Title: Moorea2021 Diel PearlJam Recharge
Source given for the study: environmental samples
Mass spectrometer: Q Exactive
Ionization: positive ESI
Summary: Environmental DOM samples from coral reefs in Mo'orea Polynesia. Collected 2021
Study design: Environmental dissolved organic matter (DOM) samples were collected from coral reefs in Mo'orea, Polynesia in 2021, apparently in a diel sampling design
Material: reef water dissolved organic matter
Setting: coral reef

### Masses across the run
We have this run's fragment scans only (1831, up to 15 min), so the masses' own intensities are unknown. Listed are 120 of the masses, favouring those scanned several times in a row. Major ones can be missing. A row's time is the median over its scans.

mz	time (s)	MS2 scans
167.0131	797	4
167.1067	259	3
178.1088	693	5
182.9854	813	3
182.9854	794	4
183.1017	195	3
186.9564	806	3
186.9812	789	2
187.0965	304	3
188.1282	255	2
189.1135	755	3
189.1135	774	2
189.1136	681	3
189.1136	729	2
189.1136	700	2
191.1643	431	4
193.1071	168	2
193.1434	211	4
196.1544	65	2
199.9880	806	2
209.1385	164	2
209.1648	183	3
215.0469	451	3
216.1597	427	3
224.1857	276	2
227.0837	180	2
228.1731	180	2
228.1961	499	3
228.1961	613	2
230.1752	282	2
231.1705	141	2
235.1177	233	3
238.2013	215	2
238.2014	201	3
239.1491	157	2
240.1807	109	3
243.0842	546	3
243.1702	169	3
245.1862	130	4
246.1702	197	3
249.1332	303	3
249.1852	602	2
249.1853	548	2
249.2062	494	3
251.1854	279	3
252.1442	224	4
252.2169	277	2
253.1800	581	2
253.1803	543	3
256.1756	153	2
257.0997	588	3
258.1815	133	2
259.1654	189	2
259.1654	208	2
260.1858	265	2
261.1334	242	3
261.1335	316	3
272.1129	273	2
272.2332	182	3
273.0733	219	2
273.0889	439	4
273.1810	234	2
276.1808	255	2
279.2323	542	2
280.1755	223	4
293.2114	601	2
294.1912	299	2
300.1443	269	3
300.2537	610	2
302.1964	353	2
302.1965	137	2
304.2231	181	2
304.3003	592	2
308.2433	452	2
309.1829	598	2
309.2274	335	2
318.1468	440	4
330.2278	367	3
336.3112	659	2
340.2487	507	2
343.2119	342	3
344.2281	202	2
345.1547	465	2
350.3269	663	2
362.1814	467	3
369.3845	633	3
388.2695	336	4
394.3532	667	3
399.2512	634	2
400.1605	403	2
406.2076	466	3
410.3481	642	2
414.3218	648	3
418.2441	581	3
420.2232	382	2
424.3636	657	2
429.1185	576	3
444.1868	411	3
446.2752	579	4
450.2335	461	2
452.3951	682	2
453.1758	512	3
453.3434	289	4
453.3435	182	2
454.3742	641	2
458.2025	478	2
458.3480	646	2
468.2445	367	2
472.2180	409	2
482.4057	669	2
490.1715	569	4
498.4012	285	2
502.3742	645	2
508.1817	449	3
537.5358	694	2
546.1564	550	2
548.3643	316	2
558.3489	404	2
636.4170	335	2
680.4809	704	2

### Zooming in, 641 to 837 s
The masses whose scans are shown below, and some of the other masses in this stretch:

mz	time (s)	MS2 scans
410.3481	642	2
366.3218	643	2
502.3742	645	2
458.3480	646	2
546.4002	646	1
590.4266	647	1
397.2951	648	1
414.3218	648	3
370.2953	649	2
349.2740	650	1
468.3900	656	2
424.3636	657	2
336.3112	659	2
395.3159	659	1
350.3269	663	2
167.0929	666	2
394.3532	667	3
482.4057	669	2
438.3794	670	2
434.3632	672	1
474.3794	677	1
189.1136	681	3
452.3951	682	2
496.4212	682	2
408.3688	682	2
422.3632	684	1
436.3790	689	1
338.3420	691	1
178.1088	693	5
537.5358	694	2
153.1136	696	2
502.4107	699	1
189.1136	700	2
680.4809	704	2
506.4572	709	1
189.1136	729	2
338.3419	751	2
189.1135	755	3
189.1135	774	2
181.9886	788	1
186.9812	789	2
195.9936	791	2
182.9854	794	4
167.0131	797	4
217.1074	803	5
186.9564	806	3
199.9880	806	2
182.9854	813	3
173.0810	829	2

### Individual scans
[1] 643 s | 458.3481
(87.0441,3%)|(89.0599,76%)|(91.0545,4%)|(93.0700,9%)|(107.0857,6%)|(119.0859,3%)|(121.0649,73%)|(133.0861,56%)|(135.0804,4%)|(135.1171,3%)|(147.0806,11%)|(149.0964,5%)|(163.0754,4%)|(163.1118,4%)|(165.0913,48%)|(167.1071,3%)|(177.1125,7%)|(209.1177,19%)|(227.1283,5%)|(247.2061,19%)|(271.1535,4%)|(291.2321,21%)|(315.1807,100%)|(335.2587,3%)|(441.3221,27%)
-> Likely formula C25H44O6 ([M+NH4]+, ion C25H48NO6+).
Possible structures for C25H44O6 [M+NH4]+ (probability): 28% CCCCCCC(C)(C)c1ccc(OCCOCCOCCOCCOCCO)cc1 | 14% CCCCCCCCCc1ccc(OCCOCCOCCOCCOCCO)cc1 | 58% something else
Annotated peaks: 93.0700 C7H9+ | 107.0857 C8H11+ | 121.0649 C8H9O+ | 147.0806 C10H11O+ | 149.0964 C10H13O+ | 163.0754 C10H11O2+ | 163.1118 C11H15O+ | 165.0913 C10H13O2+ | 209.1177 C12H17O3+ | 227.1283 C12H19O4+ | 247.2061 C17H27O+ | 271.1535 C14H23O5+ (C11H25NO lost) | 315.1807 C16H27O6+ (C9H21N lost) | 441.3221 C25H45O6+ (NH3 lost)

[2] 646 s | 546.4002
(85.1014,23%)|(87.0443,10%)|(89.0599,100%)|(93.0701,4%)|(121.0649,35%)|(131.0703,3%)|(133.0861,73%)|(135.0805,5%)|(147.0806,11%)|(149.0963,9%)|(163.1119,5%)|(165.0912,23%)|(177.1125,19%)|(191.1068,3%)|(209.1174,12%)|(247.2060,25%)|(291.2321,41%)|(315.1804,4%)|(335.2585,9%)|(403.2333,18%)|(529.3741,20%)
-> [M+NH4]+ of C29H52O8; a weak lead is CCCCCCCCCc1ccc(OCCOCCOCCOCCOCCOCCOCCO)cc1 or something close to it.
Possible structures for C29H52O8 [M+NH4]+ (probability): 22% CCCCCCCCCc1ccc(OCCOCCOCCOCCOCCOCCOCCO)cc1 | 18% CCCCCCC(C)(C)c1ccc(OCCOCCOCCOCCOCCOCCOCCO)cc1 | 60% something else
Annotated peaks: 85.1014 C6H13+ | 87.0443 C4H7O2+ | 93.0701 C7H9+ | 121.0649 C8H9O+ | 135.0805 C9H11O+ | 147.0806 C10H11O+ | 149.0963 C10H13O+ | 163.1119 C11H15O+ | 165.0912 C10H13O2+ | 209.1174 C12H17O3+ | 247.2060 C17H27O+ | 291.2321 C19H31O2+ | 315.1804 C16H27O6+ | 403.2333 C20H35O8+ (C9H21N lost) | 529.3741 C29H53O8+ (NH3 lost)

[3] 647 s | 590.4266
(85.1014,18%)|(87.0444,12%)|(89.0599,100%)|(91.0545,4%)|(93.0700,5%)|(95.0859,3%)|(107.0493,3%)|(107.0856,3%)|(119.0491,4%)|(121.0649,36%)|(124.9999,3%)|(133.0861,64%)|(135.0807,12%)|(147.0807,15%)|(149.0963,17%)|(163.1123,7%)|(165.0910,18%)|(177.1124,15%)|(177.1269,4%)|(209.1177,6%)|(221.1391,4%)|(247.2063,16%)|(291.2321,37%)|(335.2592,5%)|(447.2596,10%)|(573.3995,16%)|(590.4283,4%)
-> [M+NH4]+ of C31H56O9; a weak lead is CCCCCCCCCc1ccc(OCCOCCOCCOCCOCCOCCOCCOCCO)cc1 or something close to it.
Possible structures for C31H56O9 [M+NH4]+ (probability): 30% CCCCCCCCCc1ccc(OCCOCCOCCOCCOCCOCCOCCOCCO)cc1 | 20% CCCCCCC(C)(C)c1ccc(OCCOCCOCCOCCOCCOCCOCCOCCO)cc1 | 50% something else
Annotated peaks: 85.1014 C6H13+ | 87.0444 C4H7O2+ | 91.0545 C7H7+ | 93.0700 C7H9+ | 119.0491 C8H7O+ | 121.0649 C8H9O+ | 135.0807 C9H11O+ | 147.0807 C10H11O+ | 149.0963 C10H13O+ | 163.1123 C11H15O+ | 165.0910 C10H13O2+ | 209.1177 C12H17O3+ | 247.2063 C17H27O+ | 291.2321 C19H31O2+ | 447.2596 C22H39O9+ (C9H21N lost) | 573.3995 C31H57O9+ (NH3 lost) | 590.4283 C31H60NO9+ precursor

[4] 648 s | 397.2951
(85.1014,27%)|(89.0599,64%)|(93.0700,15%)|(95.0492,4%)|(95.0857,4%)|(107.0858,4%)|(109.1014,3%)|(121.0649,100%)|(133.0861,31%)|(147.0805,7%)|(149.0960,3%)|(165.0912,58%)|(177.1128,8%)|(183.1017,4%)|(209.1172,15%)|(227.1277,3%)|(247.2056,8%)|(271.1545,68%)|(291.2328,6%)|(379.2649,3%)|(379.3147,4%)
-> Likely formula C23H40O5 ([M+H]+, ion C23H41O5+).
Possible structures for C23H40O5 [M+H]+ (probability): 25% CCCCCCC(C)(C)c1ccc(OCCOCCOCCOCCO)cc1 | 19% nonoxynol 4, CCCCCCCCCc1ccc(OCCOCCOCCOCCO)cc1 | 56% something else
Annotated peaks: 85.1014 C6H13+ | 93.0700 C7H9+ | 95.0492 C6H7O+ | 121.0649 C8H9O+ | 147.0805 C10H11O+ | 165.0912 C10H13O2+ | 183.1017 C10H15O3+ | 209.1172 C12H17O3+ (C11H24O2 lost) | 247.2056 C17H27O+ (C6H14O4 lost) | 271.1545 C14H23O5+ (C9H18 lost) | 291.2328 C19H31O2+ (C4H10O3 lost)

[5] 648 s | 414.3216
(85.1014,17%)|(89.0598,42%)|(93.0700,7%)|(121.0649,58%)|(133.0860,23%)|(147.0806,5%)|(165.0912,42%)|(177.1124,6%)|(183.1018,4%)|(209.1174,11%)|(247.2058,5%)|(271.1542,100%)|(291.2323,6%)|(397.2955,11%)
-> Elutes with scan 4, and together they fit one molecule, C23H40O5, as [M+H]+ there and [M+NH4]+ here. So this ion is probably C23H44NO5+.
Annotated peaks: 85.1014 C6H13+ | 93.0700 C7H9+ | 121.0649 C8H9O+ | 147.0806 C10H11O+ | 165.0912 C10H13O2+ | 183.1018 C10H15O3+ | 209.1174 C12H17O3+ | 271.1542 C14H23O5+ (C9H21N lost) | 397.2955 C23H41O5+ (NH3 lost)

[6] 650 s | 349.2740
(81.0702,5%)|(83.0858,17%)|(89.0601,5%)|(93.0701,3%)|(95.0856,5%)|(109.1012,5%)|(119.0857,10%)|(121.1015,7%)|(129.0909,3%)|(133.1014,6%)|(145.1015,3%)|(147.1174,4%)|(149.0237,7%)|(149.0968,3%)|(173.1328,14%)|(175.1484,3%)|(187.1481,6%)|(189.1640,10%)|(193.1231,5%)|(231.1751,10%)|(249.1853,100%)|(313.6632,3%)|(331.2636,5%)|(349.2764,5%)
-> Composition C22H37O3+; not identified further.
Annotated peaks: 81.0702 C6H9+ | 83.0858 C6H11+ | 95.0856 C7H11+ | 109.1012 C8H13+ | 119.0857 C9H11+ | 121.1015 C9H13+ | 133.1014 C10H13+ | 147.1174 C11H15+ | 173.1328 C13H17+ (C9H20O3 lost) | 187.1481 C14H19+ (C8H18O3 lost) | 189.1640 C14H21+ (C8H16O3 lost) | 193.1231 C12H17O2+ (C10H20O lost) | 231.1751 C16H23O+ (C6H14O2 lost) | 249.1853 C16H25O2+ (C6H12O lost) | 331.2636 C22H35O2+ (H2O lost) | 349.2764 C22H37O3+ precursor

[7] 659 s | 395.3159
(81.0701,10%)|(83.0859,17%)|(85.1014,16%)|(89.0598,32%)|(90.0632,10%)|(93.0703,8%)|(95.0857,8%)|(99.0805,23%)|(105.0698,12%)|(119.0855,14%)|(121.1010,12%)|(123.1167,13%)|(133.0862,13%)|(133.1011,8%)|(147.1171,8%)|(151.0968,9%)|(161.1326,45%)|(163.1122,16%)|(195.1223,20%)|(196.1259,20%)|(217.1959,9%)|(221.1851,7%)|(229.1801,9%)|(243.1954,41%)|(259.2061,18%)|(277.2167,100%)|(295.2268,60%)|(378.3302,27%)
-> Likely formula C24H42O4 ([M+H]+, ion C24H43O4+).
Annotated peaks: 81.0701 C6H9+ | 83.0859 C6H11+ | 85.1014 C6H13+ | 93.0703 C7H9+ | 95.0857 C7H11+ | 99.0805 C6H11O+ | 105.0698 C8H9+ | 119.0855 C9H11+ | 121.1010 C9H13+ | 123.1167 C9H15+ | 133.1011 C10H13+ | 147.1171 C11H15+ | 151.0968 C6H15O4+ | 161.1326 C12H17+ | 163.1122 C11H15O+ | 196.1259 C15H16+• | 217.1959 C16H25+ (C8H18O4 lost) | 229.1801 C13H25O3+ (C11H18O lost) | 243.1954 C14H27O3+ (C10H16O lost) | 277.2167 C18H29O2+ (C6H14O2 lost) | 295.2268 C18H31O3+ (C6H12O lost)

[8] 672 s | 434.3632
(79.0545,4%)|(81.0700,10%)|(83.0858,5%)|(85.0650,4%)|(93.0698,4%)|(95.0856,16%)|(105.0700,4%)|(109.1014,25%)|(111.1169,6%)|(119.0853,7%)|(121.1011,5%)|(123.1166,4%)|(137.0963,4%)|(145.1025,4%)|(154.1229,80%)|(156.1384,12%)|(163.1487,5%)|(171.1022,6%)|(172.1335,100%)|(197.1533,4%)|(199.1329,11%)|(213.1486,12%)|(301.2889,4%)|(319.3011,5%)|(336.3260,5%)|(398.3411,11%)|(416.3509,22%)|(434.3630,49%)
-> Composition C27H48NO3+; not identified further.
Annotated peaks: 79.0545 C6H7+ | 81.0700 C6H9+ | 83.0858 C6H11+ | 93.0698 C7H9+ | 95.0856 C7H11+ | 109.1014 C8H13+ | 111.1169 C8H15+ | 119.0853 C9H11+ | 121.1011 C9H13+ | 123.1166 C9H15+ | 137.0963 C9H13O+ | 154.1229 C9H16NO+ | 156.1384 C9H18NO+ | 163.1487 C12H19+ | 171.1022 C9H15O3+ | 172.1335 C9H18NO2+ | 197.1533 C12H21O2+ | 199.1329 C11H19O3+ | 213.1486 C12H21O3+ | 319.3011 C22H39O+ (C5H9NO2 lost) | 336.3260 C22H42NO+ (C5H6O2 lost) | 398.3411 C27H44NO+ (2 H2O lost) | 416.3509 C27H46NO2+ (H2O lost) | 434.3630 C27H48NO3+ precursor

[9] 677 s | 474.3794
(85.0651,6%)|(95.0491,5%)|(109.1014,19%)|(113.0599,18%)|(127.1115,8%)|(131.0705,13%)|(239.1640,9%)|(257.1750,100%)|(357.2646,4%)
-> Composition C26H52NO6+; not identified further.
Annotated peaks: 85.0651 C5H9O+ | 95.0491 C6H7O+ | 109.1014 C8H13+ | 113.0599 C6H9O2+ | 127.1115 C8H15O+ | 131.0705 C6H11O3+ | 239.1640 C14H23O3+ | 257.1750 C14H25O4+

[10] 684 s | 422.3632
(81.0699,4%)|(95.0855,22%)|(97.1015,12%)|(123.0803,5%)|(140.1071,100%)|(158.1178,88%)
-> Likely formula C26H47NO3 ([M+H]+, ion C26H48NO3+).
Annotated peaks: 95.0855 C7H11+ | 97.1015 C7H13+ | 123.0803 C8H11O+ | 140.1071 C8H14NO+ | 158.1178 C8H16NO2+

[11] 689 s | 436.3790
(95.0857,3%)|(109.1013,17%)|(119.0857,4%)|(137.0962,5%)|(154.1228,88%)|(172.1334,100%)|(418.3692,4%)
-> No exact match. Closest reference: FA 18:1 amide of gamma-aminobutyric acid ([M+H]+ 368.3159), shifted by +68.0626 (+C5H8). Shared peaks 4, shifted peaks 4. That gives C27H49NO3 ([M+H]+). The formula is firmer than the structure.
Annotated peaks: 95.0857 C7H11+ | 109.1013 C8H13+ | 137.0962 C9H13O+ | 154.1228 C9H16NO+ | 172.1334 C9H18NO2+

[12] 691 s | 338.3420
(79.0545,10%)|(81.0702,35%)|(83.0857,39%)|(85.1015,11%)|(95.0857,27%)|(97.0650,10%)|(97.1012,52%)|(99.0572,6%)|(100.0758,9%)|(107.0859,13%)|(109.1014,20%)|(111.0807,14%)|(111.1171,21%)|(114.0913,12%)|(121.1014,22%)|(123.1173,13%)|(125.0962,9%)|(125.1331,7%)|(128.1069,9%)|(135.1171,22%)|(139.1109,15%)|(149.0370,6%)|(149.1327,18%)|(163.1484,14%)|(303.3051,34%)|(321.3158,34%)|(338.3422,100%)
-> Composition C22H44NO+; not identified further.
Annotated peaks: 79.0545 C6H7+ | 81.0702 C6H9+ | 83.0857 C6H11+ | 85.1015 C6H13+ | 95.0857 C7H11+ | 97.0650 C6H9O+ | 97.1012 C7H13+ | 100.0758 C5H10NO+ | 107.0859 C8H11+ | 109.1014 C8H13+ | 111.0807 C7H11O+ | 111.1171 C8H15+ | 114.0913 C6H12NO+ | 121.1014 C9H13+ | 123.1173 C9H15+ | 125.0962 C8H13O+ | 125.1331 C9H17+ | 128.1069 C7H14NO+ | 135.1171 C10H15+ | 149.1327 C11H17+ | 163.1484 C12H19+ | 303.3051 C22H39+ (H2O + NH3 lost) | 321.3158 C22H41O+ (NH3 lost) | 338.3422 C22H44NO+ precursor

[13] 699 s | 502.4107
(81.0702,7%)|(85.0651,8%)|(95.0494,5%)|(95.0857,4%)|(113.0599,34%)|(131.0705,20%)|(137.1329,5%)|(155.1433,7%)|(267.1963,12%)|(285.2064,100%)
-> Composition C28H56NO6+; not identified further.
Annotated peaks: 81.0702 C6H9+ | 85.0651 C5H9O+ | 95.0494 C6H7O+ | 95.0857 C7H11+ | 113.0599 C6H9O2+ | 131.0705 C6H11O3+ | 137.1329 C10H17+ | 155.1433 C10H19O+ | 267.1963 C16H27O3+ | 285.2064 C16H29O4+

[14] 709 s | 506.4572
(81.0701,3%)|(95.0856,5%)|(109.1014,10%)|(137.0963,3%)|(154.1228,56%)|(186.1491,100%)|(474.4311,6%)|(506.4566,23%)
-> Composition C32H60NO3+; not identified further.
Annotated peaks: 95.0856 C7H11+ | 109.1014 C8H13+ | 154.1228 C9H16NO+ | 186.1491 C10H20NO2+ | 474.4311 C31H56NO2+ (CH4O lost) | 506.4566 C32H60NO3+ precursor

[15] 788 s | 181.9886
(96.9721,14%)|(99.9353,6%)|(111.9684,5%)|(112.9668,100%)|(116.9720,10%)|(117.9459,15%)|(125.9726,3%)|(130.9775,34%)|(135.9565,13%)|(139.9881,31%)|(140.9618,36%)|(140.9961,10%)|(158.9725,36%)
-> Likely inorganic or metal-containing ion.

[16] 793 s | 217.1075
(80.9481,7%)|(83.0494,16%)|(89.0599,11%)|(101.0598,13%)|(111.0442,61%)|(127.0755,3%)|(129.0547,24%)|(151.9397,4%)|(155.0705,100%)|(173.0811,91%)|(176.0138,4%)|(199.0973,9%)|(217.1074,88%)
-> [M+H]+ of C10H16O5; a weak lead is Lactone G (AA-DEG), O=C1CCCCC(=O)OCCOCCO1 or something close to it.
Possible structures for C10H16O5 [M+H]+ (probability): 31% Lactone G (AA-DEG), O=C1CCCCC(=O)OCCOCCO1 | 69% something else
Annotated peaks: 83.0494 C5H7O+ (C5H10O4 lost) | 89.0599 C4H9O2+ (C6H8O3 lost) | 101.0598 C5H9O2+ (C5H8O3 lost) | 111.0442 C6H7O2+ (C4H10O3 lost) | 129.0547 C6H9O3+ (C4H8O2 lost) | 155.0705 C8H11O3+ (C2H6O2 lost) | 173.0811 C8H13O4+ (C2H4O lost) | 199.0973 C10H15O4+ (H2O lost) | 217.1074 C10H17O5+ precursor

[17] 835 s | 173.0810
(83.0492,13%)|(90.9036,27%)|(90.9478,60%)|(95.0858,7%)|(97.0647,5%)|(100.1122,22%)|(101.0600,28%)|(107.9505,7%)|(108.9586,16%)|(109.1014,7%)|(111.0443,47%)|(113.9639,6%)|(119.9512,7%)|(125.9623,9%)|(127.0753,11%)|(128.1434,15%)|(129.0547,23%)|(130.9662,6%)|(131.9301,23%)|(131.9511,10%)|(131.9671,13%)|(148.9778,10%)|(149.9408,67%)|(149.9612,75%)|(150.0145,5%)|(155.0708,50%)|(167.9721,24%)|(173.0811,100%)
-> Best ion formula, uncertain: C8H13O4+. May be an in-source fragment. Some main peaks are unassigned, so the spectrum may be mixed.

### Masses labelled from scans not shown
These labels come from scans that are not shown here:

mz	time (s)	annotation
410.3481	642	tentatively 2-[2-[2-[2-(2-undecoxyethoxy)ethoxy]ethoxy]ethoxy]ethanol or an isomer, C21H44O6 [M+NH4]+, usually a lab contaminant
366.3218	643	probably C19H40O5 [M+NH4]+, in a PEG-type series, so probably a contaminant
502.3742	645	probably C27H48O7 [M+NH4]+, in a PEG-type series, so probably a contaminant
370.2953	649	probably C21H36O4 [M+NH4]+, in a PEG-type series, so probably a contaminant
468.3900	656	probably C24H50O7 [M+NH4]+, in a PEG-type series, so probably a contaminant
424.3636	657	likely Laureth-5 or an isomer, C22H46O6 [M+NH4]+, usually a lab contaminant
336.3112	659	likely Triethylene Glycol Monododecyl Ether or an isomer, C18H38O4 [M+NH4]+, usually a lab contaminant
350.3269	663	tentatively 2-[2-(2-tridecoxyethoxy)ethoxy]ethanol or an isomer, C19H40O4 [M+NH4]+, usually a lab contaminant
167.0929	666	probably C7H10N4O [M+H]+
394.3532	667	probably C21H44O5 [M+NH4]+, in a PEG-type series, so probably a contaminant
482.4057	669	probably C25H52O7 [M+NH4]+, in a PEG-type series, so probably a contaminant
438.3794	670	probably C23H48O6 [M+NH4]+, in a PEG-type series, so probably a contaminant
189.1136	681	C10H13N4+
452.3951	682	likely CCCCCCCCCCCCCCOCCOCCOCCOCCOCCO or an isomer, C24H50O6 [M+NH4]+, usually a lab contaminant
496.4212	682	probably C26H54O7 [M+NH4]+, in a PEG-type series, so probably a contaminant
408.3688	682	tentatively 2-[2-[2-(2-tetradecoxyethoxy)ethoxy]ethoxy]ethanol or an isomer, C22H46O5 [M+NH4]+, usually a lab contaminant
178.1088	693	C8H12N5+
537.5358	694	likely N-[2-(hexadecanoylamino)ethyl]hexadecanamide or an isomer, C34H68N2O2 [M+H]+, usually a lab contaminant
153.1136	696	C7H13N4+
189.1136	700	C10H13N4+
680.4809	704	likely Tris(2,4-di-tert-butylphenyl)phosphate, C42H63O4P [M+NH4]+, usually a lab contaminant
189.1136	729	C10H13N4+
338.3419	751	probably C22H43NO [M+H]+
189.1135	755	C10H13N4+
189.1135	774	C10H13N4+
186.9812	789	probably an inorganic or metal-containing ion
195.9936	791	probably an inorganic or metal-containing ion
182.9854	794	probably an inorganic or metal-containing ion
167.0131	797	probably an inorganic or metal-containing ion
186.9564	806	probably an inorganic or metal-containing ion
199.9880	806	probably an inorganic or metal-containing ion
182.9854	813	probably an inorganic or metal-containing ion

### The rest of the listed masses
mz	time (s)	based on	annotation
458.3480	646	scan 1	probably C25H44O6 [M+NH4]+, in a PEG-type series, so probably a contaminant
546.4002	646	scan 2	tentatively CCCCCCCCCc1ccc(OCCOCCOCCOCCOCCOCCOCCO)cc1 or an isomer, C29H52O8 [M+NH4]+, usually a lab contaminant
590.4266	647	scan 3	tentatively CCCCCCCCCc1ccc(OCCOCCOCCOCCOCCOCCOCCOCCO)cc1 or an isomer, C31H56O9 [M+NH4]+, usually a lab contaminant
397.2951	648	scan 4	probably C23H40O5 [M+H]+
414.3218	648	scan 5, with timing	probably [M+NH4]+ of the molecule that gives 397.2951 (C23H40O5)
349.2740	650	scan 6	C22H37O3+
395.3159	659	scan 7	probably C24H42O4 [M+H]+
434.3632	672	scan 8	C27H48NO3+
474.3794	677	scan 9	C26H52NO6+
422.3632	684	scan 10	probably C26H47NO3 [M+H]+
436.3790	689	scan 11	probably C27H49NO3 [M+H]+
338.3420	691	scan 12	C22H44NO+
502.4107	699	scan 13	C28H56NO6+
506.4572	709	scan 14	C32H60NO3+
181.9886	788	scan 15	probably an inorganic or metal-containing ion
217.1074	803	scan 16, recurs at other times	tentatively Lactone G (AA-DEG) or an isomer, C10H16O5 [M+H]+, usually a lab contaminant (perhaps background, or a peak's tail)
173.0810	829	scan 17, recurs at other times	tentatively C8H13O4+ (the spectrum may be mixed) (perhaps background, or a peak's tail)

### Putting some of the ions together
- At 648 s, 2 masses probably come from one molecule, C23H40O5: 397.2951 [M+H]+ and 414.3218 [M+NH4]+.